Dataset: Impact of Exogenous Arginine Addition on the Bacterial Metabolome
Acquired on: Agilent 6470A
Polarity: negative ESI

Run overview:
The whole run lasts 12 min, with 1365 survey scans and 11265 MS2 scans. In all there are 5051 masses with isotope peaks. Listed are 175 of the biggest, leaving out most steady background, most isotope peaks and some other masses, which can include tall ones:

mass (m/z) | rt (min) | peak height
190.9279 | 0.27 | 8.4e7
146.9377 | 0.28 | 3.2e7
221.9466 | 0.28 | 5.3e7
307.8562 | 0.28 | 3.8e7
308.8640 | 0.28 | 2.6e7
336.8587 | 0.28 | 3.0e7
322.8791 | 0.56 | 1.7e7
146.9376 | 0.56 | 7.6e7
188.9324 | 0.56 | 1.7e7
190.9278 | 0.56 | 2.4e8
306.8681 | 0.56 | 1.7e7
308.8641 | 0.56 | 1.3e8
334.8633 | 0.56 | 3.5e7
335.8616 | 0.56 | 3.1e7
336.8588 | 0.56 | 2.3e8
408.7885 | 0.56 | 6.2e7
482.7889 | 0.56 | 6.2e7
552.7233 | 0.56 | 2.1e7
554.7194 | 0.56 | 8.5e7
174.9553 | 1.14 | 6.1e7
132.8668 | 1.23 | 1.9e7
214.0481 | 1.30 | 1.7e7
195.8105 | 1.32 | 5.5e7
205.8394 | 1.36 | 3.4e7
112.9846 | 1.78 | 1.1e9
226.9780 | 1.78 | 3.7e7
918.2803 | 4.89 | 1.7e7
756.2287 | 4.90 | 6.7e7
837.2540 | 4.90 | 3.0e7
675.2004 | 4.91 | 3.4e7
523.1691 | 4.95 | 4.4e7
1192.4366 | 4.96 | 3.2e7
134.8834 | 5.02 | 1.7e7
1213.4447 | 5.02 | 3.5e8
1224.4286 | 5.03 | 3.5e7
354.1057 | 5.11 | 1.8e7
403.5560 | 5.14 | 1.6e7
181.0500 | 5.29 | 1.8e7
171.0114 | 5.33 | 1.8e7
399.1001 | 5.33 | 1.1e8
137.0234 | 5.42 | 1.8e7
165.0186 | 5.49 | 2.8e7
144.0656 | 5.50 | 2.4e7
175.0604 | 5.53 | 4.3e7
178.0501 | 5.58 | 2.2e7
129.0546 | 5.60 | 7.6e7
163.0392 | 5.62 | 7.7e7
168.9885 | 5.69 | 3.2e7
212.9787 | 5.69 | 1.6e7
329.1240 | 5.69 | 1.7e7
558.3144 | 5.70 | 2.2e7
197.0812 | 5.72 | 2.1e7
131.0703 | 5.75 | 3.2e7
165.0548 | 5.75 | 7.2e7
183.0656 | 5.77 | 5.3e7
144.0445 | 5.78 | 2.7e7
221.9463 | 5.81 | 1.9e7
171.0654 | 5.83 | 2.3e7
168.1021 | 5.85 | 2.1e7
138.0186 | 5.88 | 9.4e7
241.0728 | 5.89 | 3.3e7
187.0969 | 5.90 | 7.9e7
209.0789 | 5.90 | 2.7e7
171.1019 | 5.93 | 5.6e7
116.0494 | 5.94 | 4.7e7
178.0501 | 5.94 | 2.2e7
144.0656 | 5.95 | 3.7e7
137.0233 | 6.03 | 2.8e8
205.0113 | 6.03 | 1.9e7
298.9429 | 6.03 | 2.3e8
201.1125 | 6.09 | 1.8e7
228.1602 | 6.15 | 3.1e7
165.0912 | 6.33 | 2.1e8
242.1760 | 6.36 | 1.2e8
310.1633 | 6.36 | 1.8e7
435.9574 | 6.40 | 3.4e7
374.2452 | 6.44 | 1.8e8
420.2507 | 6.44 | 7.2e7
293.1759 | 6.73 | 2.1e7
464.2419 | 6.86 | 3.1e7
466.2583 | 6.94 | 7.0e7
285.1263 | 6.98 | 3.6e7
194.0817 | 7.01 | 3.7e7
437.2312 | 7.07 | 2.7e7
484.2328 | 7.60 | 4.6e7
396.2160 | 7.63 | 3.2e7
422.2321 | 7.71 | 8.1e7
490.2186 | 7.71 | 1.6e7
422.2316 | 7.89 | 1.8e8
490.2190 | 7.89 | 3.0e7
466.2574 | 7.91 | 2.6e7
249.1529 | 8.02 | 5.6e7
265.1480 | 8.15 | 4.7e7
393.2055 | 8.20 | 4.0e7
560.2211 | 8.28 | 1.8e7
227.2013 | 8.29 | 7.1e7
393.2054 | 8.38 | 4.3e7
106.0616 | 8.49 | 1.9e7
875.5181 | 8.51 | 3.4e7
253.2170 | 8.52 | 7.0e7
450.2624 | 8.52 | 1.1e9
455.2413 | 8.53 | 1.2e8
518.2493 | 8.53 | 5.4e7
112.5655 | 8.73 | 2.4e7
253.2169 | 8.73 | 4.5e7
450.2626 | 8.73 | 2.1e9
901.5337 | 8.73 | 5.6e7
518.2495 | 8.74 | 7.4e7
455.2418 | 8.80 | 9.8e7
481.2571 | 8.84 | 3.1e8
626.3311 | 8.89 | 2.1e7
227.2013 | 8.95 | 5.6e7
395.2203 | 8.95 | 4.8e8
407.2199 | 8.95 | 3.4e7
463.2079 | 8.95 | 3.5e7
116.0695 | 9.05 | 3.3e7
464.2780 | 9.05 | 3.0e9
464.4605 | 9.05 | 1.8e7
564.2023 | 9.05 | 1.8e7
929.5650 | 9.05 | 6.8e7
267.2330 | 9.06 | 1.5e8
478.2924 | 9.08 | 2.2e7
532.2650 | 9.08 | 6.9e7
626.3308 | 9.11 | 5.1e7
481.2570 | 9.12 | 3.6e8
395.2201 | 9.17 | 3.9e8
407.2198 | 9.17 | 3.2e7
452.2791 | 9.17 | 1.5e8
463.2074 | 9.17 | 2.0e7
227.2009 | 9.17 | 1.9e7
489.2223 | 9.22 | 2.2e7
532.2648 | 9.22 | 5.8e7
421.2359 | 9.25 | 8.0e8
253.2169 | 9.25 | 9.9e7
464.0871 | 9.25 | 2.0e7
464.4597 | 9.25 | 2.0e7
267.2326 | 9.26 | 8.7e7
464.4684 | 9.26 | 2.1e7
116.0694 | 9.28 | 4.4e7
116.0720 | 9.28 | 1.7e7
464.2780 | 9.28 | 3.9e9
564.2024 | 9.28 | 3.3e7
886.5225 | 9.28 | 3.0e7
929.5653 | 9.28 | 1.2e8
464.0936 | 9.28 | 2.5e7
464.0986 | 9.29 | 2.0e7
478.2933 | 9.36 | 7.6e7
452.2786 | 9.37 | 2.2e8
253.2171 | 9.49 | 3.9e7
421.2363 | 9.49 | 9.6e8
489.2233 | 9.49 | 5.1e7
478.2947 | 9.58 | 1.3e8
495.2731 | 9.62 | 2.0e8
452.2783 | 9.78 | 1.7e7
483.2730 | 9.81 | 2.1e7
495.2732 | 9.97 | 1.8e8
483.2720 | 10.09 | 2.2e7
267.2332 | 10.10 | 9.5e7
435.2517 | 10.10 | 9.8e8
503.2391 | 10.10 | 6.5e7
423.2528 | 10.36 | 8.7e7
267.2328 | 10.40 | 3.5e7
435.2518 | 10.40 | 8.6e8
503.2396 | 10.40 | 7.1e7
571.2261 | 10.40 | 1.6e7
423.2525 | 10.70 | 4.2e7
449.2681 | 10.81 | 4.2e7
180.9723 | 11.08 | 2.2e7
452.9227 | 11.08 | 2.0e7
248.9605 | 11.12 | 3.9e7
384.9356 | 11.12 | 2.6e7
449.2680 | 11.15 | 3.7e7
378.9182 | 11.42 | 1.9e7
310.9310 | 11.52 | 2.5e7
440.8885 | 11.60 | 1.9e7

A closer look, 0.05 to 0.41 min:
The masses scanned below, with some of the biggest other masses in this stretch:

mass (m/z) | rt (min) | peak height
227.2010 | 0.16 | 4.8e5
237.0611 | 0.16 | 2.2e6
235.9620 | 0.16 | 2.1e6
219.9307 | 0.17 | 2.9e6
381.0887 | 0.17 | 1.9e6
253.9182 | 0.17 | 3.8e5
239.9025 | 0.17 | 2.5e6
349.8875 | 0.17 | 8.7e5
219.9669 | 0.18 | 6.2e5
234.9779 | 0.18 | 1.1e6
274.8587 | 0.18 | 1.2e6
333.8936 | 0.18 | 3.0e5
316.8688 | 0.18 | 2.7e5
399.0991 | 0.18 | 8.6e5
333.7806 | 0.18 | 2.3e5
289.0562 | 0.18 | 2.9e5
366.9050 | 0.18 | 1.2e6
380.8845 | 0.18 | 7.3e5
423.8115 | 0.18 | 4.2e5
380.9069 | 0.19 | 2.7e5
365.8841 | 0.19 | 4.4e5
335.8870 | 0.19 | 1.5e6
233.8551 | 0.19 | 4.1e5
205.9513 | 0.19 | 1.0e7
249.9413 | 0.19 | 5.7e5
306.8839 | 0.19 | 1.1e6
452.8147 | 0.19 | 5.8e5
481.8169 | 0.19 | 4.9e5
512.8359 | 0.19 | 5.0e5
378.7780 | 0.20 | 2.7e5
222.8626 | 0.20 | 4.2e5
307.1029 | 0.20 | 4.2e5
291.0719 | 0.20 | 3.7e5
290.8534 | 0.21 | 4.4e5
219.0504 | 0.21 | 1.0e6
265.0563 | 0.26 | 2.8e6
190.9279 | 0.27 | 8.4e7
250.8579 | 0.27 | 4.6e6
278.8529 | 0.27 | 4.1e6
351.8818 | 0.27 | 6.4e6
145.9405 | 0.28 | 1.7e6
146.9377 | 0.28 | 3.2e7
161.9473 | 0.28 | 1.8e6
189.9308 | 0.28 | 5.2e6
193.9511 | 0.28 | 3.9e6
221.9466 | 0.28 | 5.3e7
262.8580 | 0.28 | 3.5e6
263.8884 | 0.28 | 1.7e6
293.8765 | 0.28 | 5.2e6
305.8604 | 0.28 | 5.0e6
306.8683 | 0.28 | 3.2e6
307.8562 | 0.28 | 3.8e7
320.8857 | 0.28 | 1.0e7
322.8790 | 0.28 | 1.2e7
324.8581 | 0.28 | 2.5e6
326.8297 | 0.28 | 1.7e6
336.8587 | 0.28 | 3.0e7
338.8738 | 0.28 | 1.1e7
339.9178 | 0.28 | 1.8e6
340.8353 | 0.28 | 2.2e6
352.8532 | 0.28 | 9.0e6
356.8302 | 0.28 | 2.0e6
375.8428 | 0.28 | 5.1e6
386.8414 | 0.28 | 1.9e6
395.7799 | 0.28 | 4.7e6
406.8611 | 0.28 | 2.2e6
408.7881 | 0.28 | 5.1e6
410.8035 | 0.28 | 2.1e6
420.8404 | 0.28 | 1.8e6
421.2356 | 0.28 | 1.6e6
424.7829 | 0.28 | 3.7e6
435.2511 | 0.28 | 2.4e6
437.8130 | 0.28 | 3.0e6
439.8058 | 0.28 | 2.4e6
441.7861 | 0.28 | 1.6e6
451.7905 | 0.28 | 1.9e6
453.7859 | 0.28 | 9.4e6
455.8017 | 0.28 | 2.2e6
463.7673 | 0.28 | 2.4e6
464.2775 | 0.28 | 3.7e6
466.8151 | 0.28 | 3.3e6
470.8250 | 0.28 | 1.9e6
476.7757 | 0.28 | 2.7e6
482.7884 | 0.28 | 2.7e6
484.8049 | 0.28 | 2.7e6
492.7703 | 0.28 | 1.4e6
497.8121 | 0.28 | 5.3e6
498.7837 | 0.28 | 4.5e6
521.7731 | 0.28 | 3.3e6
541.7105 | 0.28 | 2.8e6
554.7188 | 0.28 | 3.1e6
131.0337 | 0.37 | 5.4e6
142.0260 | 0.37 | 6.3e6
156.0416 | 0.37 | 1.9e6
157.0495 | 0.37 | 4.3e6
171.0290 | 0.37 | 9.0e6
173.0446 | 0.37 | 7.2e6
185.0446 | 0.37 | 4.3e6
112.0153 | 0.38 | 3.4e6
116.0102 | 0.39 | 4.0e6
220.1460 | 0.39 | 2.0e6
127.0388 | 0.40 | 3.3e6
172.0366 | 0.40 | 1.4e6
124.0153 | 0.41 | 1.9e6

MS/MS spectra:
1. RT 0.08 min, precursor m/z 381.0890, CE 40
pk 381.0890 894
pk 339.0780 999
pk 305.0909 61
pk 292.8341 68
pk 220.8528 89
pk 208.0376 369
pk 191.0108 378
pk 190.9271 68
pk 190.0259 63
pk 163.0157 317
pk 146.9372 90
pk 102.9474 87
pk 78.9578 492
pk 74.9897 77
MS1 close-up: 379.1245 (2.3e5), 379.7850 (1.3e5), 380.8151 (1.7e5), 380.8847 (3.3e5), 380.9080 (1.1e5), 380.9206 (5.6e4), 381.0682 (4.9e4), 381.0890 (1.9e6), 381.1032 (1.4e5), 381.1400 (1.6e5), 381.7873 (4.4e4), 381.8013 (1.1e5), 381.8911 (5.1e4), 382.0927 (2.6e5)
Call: [M-H]- of C13H23N2O7PS; a weak lead is CC(=O)SCCNC(=O)CCNC(=O)C1OP(=O)(O)OCC1(C)C or something close to it. Confidence 0.51.
Ranked candidates for C13H23N2O7PS [M-H]-:
CC(=O)SCCNC(=O)CCNC(=O)C1OP(=O)(O)OCC1(C)C 0.34
not listed 0.66
Annotated peaks:
74.9897 = C2H3OS-
78.9578 = O3P-
163.0157 = C5H8O4P-
190.0259 = C6H9NO4P-
208.0376 = C6H11NO5P-
339.0780 = C11H20N2O6PS-
381.0890 = precursor

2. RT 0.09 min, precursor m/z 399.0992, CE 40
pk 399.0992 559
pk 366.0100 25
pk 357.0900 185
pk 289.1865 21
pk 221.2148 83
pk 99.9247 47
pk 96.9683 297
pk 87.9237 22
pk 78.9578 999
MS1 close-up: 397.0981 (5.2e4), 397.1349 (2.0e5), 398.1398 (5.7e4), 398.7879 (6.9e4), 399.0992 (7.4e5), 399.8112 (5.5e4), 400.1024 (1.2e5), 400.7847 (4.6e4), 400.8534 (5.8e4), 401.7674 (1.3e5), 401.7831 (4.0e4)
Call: [M-H]- of C13H25N2O8PS; a weak lead is S-acetylphosphopantotheine, CC(=O)SCCNC(=O)CCNC(=O)C(O)C(C)(C)COP(=O)(O)O or something close to it. Confidence 0.51. Class: Carboxylic acids and derivatives.
Ranked candidates for C13H25N2O8PS [M-H]-:
S-acetylphosphopantotheine, CC(=O)SCCNC(=O)CCNC(=O)C(O)C(C)(C)COP(=O)(O)O 0.27
not listed 0.73
Annotated peaks:
78.9578 = O3P-
96.9683 = H2O4P-
357.0900 = C11H22N2O7PS-
399.0992 = precursor

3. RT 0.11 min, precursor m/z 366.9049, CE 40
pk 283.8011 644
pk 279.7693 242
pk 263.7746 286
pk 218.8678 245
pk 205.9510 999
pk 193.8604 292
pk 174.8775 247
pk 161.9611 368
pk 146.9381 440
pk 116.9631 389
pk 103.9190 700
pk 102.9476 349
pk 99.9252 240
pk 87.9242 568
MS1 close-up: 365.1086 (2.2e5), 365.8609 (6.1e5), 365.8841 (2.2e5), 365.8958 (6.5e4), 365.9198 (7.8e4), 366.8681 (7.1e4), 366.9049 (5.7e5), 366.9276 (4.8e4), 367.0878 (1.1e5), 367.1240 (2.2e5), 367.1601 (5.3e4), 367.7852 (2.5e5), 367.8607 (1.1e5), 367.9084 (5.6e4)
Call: Reads as inorganic or metal-containing ion. Confidence 0.80.

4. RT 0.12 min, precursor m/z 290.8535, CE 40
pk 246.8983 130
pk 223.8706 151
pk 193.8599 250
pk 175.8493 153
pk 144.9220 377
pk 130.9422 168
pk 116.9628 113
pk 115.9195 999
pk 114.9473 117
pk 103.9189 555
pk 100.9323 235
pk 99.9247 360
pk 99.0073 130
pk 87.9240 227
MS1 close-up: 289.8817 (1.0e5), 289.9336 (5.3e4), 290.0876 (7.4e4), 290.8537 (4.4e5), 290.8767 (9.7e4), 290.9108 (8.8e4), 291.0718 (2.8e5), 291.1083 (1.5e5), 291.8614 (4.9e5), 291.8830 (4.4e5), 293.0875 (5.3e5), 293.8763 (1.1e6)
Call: Reads as inorganic or metal-containing ion. Confidence 0.80. The spectrum may be mixed.

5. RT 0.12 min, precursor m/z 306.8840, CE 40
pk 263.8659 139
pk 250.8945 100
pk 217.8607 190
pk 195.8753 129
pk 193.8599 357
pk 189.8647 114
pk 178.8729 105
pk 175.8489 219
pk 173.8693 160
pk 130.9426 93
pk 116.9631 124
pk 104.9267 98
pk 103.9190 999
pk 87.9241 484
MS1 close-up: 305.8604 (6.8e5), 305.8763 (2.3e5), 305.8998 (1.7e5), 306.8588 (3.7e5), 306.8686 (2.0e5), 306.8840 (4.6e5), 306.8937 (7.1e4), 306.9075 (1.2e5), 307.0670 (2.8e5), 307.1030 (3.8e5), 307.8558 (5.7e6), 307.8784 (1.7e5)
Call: Reads as inorganic or metal-containing ion. Confidence 0.80. The spectrum may be mixed.

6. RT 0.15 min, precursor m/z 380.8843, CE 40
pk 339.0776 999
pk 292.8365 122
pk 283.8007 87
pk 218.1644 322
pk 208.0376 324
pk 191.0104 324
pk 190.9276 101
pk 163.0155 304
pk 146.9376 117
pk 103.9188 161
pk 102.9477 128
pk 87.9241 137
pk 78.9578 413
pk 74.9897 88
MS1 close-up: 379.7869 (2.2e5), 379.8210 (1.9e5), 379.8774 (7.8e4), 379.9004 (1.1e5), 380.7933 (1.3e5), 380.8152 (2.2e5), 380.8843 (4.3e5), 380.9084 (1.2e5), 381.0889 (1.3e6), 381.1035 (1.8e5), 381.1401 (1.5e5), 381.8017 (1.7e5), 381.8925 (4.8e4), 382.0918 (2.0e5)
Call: Reads as inorganic or metal-containing ion. Confidence 0.80. The spectrum may be mixed.

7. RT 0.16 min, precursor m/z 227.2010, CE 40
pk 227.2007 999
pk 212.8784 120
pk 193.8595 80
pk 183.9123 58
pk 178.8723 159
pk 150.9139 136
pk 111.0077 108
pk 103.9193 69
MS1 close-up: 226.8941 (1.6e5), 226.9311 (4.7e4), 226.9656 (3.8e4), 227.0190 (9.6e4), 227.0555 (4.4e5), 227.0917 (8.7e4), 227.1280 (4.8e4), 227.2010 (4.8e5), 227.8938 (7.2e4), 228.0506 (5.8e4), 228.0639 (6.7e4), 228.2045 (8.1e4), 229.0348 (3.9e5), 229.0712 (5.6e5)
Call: Likely formula C14H28O2 ([M-H]-, ion C14H27O2-). The spectrum may be mixed.

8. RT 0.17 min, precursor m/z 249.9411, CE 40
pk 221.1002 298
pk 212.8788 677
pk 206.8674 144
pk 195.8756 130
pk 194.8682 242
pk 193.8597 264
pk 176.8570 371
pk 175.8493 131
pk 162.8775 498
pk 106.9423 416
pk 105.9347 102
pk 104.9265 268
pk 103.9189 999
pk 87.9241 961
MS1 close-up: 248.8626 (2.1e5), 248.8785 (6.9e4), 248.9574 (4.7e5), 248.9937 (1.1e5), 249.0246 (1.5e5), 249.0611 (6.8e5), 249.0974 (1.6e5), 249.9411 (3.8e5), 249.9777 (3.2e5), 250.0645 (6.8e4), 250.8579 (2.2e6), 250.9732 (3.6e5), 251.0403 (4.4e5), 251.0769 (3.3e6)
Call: Reads as inorganic or metal-containing ion. Confidence 0.80. The spectrum may be mixed.

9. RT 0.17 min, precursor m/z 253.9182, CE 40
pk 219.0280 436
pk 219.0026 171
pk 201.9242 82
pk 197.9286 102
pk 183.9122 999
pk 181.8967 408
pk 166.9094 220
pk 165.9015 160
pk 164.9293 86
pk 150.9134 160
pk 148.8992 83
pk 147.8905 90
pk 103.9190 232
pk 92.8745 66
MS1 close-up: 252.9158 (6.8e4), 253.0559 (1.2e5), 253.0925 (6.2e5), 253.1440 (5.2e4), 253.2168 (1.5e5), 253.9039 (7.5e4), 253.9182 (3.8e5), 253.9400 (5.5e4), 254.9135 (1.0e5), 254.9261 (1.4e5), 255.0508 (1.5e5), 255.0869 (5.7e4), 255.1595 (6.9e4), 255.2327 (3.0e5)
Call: Reads as inorganic or metal-containing ion. Confidence 0.80.

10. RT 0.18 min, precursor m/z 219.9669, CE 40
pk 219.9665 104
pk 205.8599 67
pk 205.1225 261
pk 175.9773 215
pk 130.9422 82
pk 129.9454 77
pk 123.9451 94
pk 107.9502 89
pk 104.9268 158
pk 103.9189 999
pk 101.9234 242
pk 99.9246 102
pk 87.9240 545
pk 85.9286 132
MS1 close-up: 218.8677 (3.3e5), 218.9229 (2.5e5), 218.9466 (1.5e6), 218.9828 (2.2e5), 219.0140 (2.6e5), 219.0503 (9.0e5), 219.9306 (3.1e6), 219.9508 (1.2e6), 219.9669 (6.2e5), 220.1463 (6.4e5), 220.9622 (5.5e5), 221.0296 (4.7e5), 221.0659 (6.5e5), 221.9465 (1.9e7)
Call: Reads as inorganic or metal-containing ion. Confidence 0.80. The spectrum may be mixed.

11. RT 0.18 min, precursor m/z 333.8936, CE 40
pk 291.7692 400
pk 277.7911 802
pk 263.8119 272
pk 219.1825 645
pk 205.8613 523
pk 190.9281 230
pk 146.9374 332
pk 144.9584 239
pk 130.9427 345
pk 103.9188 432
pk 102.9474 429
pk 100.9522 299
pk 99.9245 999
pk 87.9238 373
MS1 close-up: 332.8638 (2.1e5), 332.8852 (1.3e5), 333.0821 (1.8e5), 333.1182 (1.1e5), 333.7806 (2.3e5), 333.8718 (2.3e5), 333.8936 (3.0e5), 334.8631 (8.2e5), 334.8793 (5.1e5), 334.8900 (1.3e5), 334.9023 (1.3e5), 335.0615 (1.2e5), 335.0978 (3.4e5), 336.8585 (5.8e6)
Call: Reads as inorganic or metal-containing ion. Confidence 0.80. The spectrum may be mixed.

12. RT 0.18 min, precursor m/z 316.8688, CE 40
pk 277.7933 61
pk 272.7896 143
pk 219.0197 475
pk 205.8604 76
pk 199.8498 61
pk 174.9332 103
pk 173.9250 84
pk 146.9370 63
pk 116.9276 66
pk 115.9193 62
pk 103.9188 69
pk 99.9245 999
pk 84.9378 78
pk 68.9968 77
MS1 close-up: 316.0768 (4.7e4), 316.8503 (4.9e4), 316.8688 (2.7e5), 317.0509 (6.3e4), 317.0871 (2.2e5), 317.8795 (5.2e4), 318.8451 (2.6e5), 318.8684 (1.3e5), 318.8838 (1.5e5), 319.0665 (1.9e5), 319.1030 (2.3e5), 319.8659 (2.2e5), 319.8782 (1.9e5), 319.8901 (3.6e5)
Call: Reads as inorganic or metal-containing ion. Confidence 0.65. The spectrum may be mixed.

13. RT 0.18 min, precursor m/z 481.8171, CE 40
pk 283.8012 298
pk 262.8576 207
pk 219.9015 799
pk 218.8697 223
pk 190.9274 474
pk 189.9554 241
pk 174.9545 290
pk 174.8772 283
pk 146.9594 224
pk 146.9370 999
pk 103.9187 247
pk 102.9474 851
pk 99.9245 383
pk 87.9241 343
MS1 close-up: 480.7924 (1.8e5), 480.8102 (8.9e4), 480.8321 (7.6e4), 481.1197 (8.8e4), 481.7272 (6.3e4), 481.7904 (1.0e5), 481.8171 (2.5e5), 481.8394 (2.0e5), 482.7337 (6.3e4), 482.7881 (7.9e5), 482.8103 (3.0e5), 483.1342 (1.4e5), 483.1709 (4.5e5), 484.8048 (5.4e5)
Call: Reads as inorganic or metal-containing ion. Confidence 0.80. The spectrum may be mixed.

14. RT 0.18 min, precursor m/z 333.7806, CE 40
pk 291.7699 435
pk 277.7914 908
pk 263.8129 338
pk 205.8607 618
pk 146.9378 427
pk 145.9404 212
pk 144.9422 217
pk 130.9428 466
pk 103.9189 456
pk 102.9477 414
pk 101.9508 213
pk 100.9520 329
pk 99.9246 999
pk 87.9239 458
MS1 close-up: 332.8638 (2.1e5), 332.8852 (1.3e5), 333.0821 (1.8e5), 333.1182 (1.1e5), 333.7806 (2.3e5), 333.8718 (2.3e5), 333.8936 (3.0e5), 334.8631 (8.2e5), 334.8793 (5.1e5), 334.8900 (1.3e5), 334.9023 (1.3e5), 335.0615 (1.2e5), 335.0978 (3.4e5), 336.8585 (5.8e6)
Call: Reads as inorganic or metal-containing ion. Confidence 0.65. The spectrum may be mixed.

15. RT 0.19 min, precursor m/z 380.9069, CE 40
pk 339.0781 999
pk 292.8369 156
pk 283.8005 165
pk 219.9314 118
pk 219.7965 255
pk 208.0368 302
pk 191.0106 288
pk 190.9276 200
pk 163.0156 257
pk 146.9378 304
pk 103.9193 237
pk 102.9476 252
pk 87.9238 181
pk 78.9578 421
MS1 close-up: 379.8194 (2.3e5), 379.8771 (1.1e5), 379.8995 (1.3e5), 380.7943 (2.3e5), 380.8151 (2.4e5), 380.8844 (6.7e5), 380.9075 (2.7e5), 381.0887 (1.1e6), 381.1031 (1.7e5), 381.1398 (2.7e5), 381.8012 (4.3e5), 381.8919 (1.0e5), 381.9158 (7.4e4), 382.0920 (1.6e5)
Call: Reads as inorganic or metal-containing ion. Confidence 0.65. The spectrum may be mixed.

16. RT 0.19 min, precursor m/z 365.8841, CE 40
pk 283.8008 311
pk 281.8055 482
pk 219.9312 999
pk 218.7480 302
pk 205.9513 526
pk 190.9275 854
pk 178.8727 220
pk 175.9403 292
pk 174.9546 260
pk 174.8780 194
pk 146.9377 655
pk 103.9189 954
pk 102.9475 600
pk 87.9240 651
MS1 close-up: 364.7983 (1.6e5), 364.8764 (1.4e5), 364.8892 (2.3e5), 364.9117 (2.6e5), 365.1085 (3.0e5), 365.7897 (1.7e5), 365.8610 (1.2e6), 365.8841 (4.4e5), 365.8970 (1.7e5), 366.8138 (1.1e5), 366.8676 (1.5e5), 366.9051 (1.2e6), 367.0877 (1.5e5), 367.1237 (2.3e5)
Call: Reads as inorganic or metal-containing ion. Confidence 0.80. The spectrum may be mixed.

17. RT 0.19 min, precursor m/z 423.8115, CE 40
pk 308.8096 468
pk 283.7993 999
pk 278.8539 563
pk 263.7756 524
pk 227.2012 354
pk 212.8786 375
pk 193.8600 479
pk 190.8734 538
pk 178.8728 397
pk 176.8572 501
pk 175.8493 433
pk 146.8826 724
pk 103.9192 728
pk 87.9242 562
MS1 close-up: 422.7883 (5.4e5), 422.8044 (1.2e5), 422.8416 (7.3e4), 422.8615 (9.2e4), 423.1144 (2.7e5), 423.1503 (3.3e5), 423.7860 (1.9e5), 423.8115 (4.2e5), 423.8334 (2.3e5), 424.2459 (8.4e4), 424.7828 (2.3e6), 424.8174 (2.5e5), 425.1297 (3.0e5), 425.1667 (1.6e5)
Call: Reads as inorganic or metal-containing ion. Confidence 0.80. The spectrum may be mixed.

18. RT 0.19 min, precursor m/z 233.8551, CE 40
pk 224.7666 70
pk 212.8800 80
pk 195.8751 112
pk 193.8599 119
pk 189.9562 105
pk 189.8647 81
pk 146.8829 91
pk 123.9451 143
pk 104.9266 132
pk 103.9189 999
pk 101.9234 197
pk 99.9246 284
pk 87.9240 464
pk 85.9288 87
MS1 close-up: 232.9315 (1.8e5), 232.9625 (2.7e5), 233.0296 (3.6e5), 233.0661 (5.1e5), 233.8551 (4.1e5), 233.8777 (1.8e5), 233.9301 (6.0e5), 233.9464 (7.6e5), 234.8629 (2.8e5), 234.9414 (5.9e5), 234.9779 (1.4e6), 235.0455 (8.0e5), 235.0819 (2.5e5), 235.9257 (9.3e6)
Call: Reads as inorganic or metal-containing ion. Confidence 0.80. The spectrum may be mixed.

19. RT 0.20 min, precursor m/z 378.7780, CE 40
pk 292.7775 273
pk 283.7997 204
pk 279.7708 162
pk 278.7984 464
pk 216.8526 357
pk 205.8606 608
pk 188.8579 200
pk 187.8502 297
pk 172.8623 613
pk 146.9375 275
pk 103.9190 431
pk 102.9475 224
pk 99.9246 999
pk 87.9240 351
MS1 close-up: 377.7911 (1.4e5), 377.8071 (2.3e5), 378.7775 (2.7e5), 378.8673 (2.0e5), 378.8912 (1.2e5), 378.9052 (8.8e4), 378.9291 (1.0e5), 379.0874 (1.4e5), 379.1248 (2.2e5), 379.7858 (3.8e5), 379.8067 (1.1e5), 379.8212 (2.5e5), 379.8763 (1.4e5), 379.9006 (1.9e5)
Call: Reads as inorganic or metal-containing ion. Confidence 0.65. The spectrum may be mixed.

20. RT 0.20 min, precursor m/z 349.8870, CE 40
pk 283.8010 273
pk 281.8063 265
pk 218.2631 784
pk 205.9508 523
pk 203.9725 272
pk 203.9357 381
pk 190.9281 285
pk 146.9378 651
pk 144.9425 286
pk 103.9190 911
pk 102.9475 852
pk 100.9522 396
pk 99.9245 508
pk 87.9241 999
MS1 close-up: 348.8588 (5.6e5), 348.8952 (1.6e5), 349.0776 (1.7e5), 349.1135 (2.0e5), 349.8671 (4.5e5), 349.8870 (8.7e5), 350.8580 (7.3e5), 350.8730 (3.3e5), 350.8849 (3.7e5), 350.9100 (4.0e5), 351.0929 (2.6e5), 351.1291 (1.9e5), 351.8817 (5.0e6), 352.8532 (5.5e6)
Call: Reads as inorganic or metal-containing ion. Confidence 0.80.

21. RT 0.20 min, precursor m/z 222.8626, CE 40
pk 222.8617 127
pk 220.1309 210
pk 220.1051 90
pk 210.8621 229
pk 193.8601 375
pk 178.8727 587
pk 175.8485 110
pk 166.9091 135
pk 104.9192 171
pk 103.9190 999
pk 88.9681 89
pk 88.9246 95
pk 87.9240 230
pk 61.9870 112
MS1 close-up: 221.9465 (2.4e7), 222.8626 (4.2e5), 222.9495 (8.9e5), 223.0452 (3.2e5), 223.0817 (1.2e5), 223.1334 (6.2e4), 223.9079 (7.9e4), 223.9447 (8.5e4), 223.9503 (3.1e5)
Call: Reads as inorganic or metal-containing ion. Confidence 0.80. The spectrum may be mixed.

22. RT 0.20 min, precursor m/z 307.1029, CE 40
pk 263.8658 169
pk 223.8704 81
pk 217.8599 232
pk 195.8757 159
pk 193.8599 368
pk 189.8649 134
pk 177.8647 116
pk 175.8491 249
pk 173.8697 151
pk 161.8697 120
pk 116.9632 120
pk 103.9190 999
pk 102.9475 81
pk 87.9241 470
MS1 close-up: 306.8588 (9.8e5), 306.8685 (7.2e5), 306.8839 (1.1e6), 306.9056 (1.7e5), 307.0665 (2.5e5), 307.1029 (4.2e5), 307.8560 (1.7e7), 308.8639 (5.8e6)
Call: Ion formula probably C12H19O9-. This ion alone may not settle the call. Some main peaks are unassigned, so the spectrum may be mixed. The spectrum may be mixed.

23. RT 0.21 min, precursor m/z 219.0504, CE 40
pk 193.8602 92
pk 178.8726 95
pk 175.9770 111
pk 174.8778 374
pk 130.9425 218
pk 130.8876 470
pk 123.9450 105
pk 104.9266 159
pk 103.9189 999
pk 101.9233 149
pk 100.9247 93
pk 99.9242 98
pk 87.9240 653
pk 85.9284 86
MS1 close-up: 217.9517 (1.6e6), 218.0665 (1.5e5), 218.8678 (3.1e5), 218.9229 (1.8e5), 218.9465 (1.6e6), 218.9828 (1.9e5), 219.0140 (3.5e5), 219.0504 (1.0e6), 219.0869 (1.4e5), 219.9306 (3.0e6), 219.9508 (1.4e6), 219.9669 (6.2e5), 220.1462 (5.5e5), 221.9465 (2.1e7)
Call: Ion formula probably C8H11O7-. This ion alone may not settle the call. Some main peaks are unassigned, so the spectrum may be mixed. The spectrum may be mixed.

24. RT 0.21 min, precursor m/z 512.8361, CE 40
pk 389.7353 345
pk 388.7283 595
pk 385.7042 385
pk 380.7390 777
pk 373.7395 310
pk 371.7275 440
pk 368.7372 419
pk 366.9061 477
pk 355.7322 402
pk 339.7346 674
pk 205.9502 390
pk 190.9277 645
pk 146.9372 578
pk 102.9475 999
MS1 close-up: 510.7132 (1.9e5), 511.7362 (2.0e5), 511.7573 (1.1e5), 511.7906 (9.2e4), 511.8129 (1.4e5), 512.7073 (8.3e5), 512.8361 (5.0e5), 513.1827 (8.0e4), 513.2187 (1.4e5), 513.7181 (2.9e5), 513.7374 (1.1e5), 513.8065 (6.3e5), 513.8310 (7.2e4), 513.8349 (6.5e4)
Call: Reads as inorganic or metal-containing ion. Confidence 0.80. The spectrum may be mixed.

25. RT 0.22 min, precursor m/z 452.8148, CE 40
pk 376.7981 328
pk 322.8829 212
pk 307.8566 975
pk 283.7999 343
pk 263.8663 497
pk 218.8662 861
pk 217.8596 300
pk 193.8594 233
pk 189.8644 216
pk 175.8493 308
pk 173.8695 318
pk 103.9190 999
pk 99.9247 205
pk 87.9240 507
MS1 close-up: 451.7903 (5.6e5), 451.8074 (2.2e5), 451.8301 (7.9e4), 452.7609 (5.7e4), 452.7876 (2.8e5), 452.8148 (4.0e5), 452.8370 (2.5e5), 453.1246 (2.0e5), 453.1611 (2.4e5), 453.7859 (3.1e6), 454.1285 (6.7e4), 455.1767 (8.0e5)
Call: Reads as inorganic or metal-containing ion. Confidence 0.80. The spectrum may be mixed.

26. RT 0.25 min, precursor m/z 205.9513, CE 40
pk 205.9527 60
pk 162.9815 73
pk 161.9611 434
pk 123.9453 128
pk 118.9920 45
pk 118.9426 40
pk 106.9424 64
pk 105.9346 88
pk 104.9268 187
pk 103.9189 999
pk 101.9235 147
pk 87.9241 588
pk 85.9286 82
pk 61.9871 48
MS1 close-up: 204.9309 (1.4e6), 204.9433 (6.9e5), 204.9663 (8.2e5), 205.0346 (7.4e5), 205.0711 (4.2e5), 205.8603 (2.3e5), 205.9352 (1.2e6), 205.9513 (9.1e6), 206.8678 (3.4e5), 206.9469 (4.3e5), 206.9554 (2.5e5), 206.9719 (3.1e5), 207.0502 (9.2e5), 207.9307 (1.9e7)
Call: Reads as inorganic or metal-containing ion. Confidence 0.80.

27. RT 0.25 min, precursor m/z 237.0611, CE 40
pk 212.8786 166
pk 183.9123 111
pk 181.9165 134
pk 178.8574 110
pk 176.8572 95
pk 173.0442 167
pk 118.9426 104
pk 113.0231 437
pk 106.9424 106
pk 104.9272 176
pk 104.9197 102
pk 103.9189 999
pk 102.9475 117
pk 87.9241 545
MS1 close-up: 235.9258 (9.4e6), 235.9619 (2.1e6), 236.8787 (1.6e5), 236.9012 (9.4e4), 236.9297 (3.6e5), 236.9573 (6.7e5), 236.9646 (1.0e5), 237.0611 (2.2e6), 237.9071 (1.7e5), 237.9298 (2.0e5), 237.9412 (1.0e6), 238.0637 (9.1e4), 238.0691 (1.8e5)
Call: Ion formula probably C8H13O8-. Some main peaks are unassigned, so the spectrum may be mixed.

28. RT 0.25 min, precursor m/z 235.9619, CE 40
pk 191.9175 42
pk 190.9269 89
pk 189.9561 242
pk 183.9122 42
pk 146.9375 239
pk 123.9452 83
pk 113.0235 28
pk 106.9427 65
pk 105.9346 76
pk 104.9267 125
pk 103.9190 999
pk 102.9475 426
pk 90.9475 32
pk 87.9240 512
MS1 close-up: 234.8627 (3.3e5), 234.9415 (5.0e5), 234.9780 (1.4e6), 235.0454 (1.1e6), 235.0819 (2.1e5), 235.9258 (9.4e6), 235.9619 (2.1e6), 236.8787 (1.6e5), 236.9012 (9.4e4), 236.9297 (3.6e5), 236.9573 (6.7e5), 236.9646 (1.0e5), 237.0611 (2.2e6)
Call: Reads as inorganic or metal-containing ion. Confidence 0.80. The spectrum may be mixed.

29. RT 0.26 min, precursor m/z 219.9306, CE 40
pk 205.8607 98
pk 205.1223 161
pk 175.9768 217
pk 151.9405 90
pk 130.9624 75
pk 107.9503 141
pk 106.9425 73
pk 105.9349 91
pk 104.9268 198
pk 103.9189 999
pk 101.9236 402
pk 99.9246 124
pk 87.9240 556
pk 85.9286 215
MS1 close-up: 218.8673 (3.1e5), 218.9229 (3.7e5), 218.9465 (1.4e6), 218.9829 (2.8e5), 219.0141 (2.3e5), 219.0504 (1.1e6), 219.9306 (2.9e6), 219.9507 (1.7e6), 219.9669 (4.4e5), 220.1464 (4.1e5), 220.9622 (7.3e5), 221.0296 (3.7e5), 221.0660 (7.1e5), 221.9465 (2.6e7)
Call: Reads as inorganic or metal-containing ion. Confidence 0.80. The spectrum may be mixed.

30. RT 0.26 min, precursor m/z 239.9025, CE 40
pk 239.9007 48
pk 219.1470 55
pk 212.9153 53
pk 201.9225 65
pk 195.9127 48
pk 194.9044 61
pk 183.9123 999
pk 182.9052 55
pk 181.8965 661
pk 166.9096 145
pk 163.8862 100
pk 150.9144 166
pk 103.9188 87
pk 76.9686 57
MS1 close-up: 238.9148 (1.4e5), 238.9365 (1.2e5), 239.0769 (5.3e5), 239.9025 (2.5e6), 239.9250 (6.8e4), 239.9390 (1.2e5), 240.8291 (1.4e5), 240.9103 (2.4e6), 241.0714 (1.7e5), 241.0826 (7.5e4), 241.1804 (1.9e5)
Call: Reads as inorganic or metal-containing ion. Confidence 0.80.

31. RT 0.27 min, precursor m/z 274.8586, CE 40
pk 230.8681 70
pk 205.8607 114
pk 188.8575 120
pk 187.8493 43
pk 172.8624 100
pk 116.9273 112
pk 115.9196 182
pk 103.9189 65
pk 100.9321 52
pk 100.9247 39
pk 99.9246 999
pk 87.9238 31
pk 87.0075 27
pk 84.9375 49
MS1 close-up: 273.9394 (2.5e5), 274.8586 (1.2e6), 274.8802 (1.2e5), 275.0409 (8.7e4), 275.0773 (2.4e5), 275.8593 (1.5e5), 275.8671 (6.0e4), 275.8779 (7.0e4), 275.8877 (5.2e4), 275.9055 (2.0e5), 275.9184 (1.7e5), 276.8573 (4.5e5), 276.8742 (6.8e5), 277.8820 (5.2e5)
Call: Reads as inorganic or metal-containing ion. Confidence 0.80.

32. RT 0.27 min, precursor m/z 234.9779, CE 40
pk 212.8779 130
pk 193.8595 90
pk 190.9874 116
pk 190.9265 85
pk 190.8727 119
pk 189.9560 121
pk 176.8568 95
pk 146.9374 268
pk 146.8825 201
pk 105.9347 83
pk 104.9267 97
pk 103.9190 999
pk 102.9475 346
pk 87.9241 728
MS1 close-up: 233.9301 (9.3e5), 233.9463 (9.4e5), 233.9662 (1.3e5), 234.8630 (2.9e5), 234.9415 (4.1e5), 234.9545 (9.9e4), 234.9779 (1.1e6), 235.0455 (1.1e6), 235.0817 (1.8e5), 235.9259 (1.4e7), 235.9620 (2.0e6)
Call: Reads as inorganic or metal-containing ion. Confidence 0.80. The spectrum may be mixed.

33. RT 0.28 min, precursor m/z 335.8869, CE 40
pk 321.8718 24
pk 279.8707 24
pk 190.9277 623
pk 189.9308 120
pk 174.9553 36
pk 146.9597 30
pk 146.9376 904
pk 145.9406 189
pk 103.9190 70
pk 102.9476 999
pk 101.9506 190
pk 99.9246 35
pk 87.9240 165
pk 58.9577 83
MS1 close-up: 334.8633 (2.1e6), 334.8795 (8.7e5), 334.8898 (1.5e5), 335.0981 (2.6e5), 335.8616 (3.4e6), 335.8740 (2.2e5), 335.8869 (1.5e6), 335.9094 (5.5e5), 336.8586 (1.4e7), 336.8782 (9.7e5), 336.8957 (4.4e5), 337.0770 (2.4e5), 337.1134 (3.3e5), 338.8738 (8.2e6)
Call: Reads as inorganic or metal-containing ion. Confidence 0.80. The spectrum may be mixed.

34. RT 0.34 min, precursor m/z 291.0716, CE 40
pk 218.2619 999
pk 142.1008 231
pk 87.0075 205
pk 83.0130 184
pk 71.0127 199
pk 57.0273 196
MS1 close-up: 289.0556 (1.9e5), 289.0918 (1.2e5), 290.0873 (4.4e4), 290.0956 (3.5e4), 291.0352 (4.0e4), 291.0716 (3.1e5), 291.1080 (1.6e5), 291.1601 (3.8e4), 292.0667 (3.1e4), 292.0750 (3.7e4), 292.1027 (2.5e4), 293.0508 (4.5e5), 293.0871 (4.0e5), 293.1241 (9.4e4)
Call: Ion formula probably C11H15O9-. This ion alone may not settle the call. Some main peaks are unassigned, so the spectrum may be mixed.

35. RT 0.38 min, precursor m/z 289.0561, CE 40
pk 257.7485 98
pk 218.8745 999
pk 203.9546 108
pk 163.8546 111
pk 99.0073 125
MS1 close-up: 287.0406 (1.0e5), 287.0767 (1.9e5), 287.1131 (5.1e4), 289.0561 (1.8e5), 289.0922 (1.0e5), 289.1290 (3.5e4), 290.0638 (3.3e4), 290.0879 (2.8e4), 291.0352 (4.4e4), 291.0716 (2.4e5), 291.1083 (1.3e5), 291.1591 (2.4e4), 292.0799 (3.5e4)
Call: Reads as inorganic or metal-containing ion. Confidence 0.65.

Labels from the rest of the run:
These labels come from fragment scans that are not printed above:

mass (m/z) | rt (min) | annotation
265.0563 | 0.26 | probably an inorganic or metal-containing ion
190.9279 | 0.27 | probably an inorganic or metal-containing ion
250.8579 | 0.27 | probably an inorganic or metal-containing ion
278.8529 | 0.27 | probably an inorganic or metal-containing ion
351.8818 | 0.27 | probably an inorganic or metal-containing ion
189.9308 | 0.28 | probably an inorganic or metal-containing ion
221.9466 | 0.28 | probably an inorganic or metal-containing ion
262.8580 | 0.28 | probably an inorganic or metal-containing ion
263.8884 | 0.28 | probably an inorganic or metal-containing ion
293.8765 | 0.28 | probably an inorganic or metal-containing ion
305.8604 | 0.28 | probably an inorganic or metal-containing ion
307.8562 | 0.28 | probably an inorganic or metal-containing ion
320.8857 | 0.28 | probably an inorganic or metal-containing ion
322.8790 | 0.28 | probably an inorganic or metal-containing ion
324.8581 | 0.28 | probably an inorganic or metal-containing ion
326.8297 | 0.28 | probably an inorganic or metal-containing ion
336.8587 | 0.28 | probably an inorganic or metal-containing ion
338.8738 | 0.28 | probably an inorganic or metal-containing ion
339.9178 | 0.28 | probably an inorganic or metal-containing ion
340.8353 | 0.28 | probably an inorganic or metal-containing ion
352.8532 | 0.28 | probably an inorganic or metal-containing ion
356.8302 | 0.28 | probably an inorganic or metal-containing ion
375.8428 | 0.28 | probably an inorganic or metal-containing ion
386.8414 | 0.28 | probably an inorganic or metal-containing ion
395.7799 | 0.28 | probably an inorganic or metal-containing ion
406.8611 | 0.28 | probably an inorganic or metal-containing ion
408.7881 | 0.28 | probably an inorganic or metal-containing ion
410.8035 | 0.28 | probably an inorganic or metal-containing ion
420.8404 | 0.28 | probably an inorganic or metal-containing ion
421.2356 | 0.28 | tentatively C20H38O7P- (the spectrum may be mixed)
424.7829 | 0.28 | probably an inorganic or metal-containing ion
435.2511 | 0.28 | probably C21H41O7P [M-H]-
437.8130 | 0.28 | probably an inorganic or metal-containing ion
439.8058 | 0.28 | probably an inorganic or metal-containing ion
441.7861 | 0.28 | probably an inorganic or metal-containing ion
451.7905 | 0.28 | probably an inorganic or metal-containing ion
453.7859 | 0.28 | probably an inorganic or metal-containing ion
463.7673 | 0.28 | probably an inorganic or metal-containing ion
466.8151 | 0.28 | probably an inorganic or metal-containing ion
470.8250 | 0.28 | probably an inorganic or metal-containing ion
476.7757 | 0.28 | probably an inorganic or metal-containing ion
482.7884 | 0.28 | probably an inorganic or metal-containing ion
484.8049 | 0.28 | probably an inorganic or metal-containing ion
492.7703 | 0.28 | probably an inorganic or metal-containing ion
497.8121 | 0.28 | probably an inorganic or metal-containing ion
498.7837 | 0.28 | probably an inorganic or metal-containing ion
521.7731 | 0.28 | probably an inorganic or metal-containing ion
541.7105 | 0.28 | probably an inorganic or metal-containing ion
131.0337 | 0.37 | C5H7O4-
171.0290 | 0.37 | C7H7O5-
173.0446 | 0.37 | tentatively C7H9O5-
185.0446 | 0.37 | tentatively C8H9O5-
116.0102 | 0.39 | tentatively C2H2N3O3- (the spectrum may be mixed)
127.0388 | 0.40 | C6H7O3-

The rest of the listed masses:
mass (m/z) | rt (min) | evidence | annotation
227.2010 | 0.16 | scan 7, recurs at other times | probably C14H28O2 [M-H]- (the spectrum may be mixed) (perhaps background, or a peak's tail)
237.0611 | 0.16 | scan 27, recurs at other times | tentatively C8H13O8- (the spectrum may be mixed) (perhaps background, or a peak's tail)
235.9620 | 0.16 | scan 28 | probably an inorganic or metal-containing ion
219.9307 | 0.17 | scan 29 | probably an inorganic or metal-containing ion
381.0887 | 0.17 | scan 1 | tentatively CC(=O)SCCNC(=O)CCNC(=O)C1OP(=O)(O)OCC1(C)C or an isomer, C13H23N2O7PS [M-H]-
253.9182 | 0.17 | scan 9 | probably an inorganic or metal-containing ion
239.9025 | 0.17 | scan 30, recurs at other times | probably an inorganic or metal-containing ion (perhaps background, or a peak's tail)
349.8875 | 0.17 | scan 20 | probably an inorganic or metal-containing ion
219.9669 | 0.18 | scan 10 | probably an inorganic or metal-containing ion
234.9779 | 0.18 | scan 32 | probably an inorganic or metal-containing ion
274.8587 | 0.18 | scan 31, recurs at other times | probably an inorganic or metal-containing ion (perhaps background, or a peak's tail)
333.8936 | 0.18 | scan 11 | probably an inorganic or metal-containing ion
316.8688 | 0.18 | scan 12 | probably an inorganic or metal-containing ion
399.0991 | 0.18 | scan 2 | tentatively S-acetylphosphopantotheine or an isomer, C13H25N2O8PS [M-H]-
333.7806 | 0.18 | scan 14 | probably an inorganic or metal-containing ion
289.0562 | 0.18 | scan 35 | probably an inorganic or metal-containing ion
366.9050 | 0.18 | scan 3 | probably an inorganic or metal-containing ion
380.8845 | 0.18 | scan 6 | probably an inorganic or metal-containing ion
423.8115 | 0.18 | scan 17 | probably an inorganic or metal-containing ion
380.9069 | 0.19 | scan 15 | probably an inorganic or metal-containing ion
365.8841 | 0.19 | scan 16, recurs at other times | probably an inorganic or metal-containing ion (perhaps background, or a peak's tail)
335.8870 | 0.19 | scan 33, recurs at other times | probably an inorganic or metal-containing ion (perhaps background, or a peak's tail)
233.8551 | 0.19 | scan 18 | probably an inorganic or metal-containing ion
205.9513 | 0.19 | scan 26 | probably an inorganic or metal-containing ion
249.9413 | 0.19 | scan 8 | probably an inorganic or metal-containing ion
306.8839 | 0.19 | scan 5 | probably an inorganic or metal-containing ion
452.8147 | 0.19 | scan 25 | probably an inorganic or metal-containing ion
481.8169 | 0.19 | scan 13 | probably an inorganic or metal-containing ion
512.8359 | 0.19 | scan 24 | probably an inorganic or metal-containing ion
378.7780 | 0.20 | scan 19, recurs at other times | probably an inorganic or metal-containing ion (perhaps background, or a peak's tail)
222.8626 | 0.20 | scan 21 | probably an inorganic or metal-containing ion
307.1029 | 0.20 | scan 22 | tentatively C12H19O9- (the spectrum may be mixed)
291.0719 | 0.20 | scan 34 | tentatively C11H15O9- (the spectrum may be mixed)
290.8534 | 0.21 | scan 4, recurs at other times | probably an inorganic or metal-containing ion (perhaps background, or a peak's tail)
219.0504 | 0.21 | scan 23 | tentatively C8H11O7- (the spectrum may be mixed)
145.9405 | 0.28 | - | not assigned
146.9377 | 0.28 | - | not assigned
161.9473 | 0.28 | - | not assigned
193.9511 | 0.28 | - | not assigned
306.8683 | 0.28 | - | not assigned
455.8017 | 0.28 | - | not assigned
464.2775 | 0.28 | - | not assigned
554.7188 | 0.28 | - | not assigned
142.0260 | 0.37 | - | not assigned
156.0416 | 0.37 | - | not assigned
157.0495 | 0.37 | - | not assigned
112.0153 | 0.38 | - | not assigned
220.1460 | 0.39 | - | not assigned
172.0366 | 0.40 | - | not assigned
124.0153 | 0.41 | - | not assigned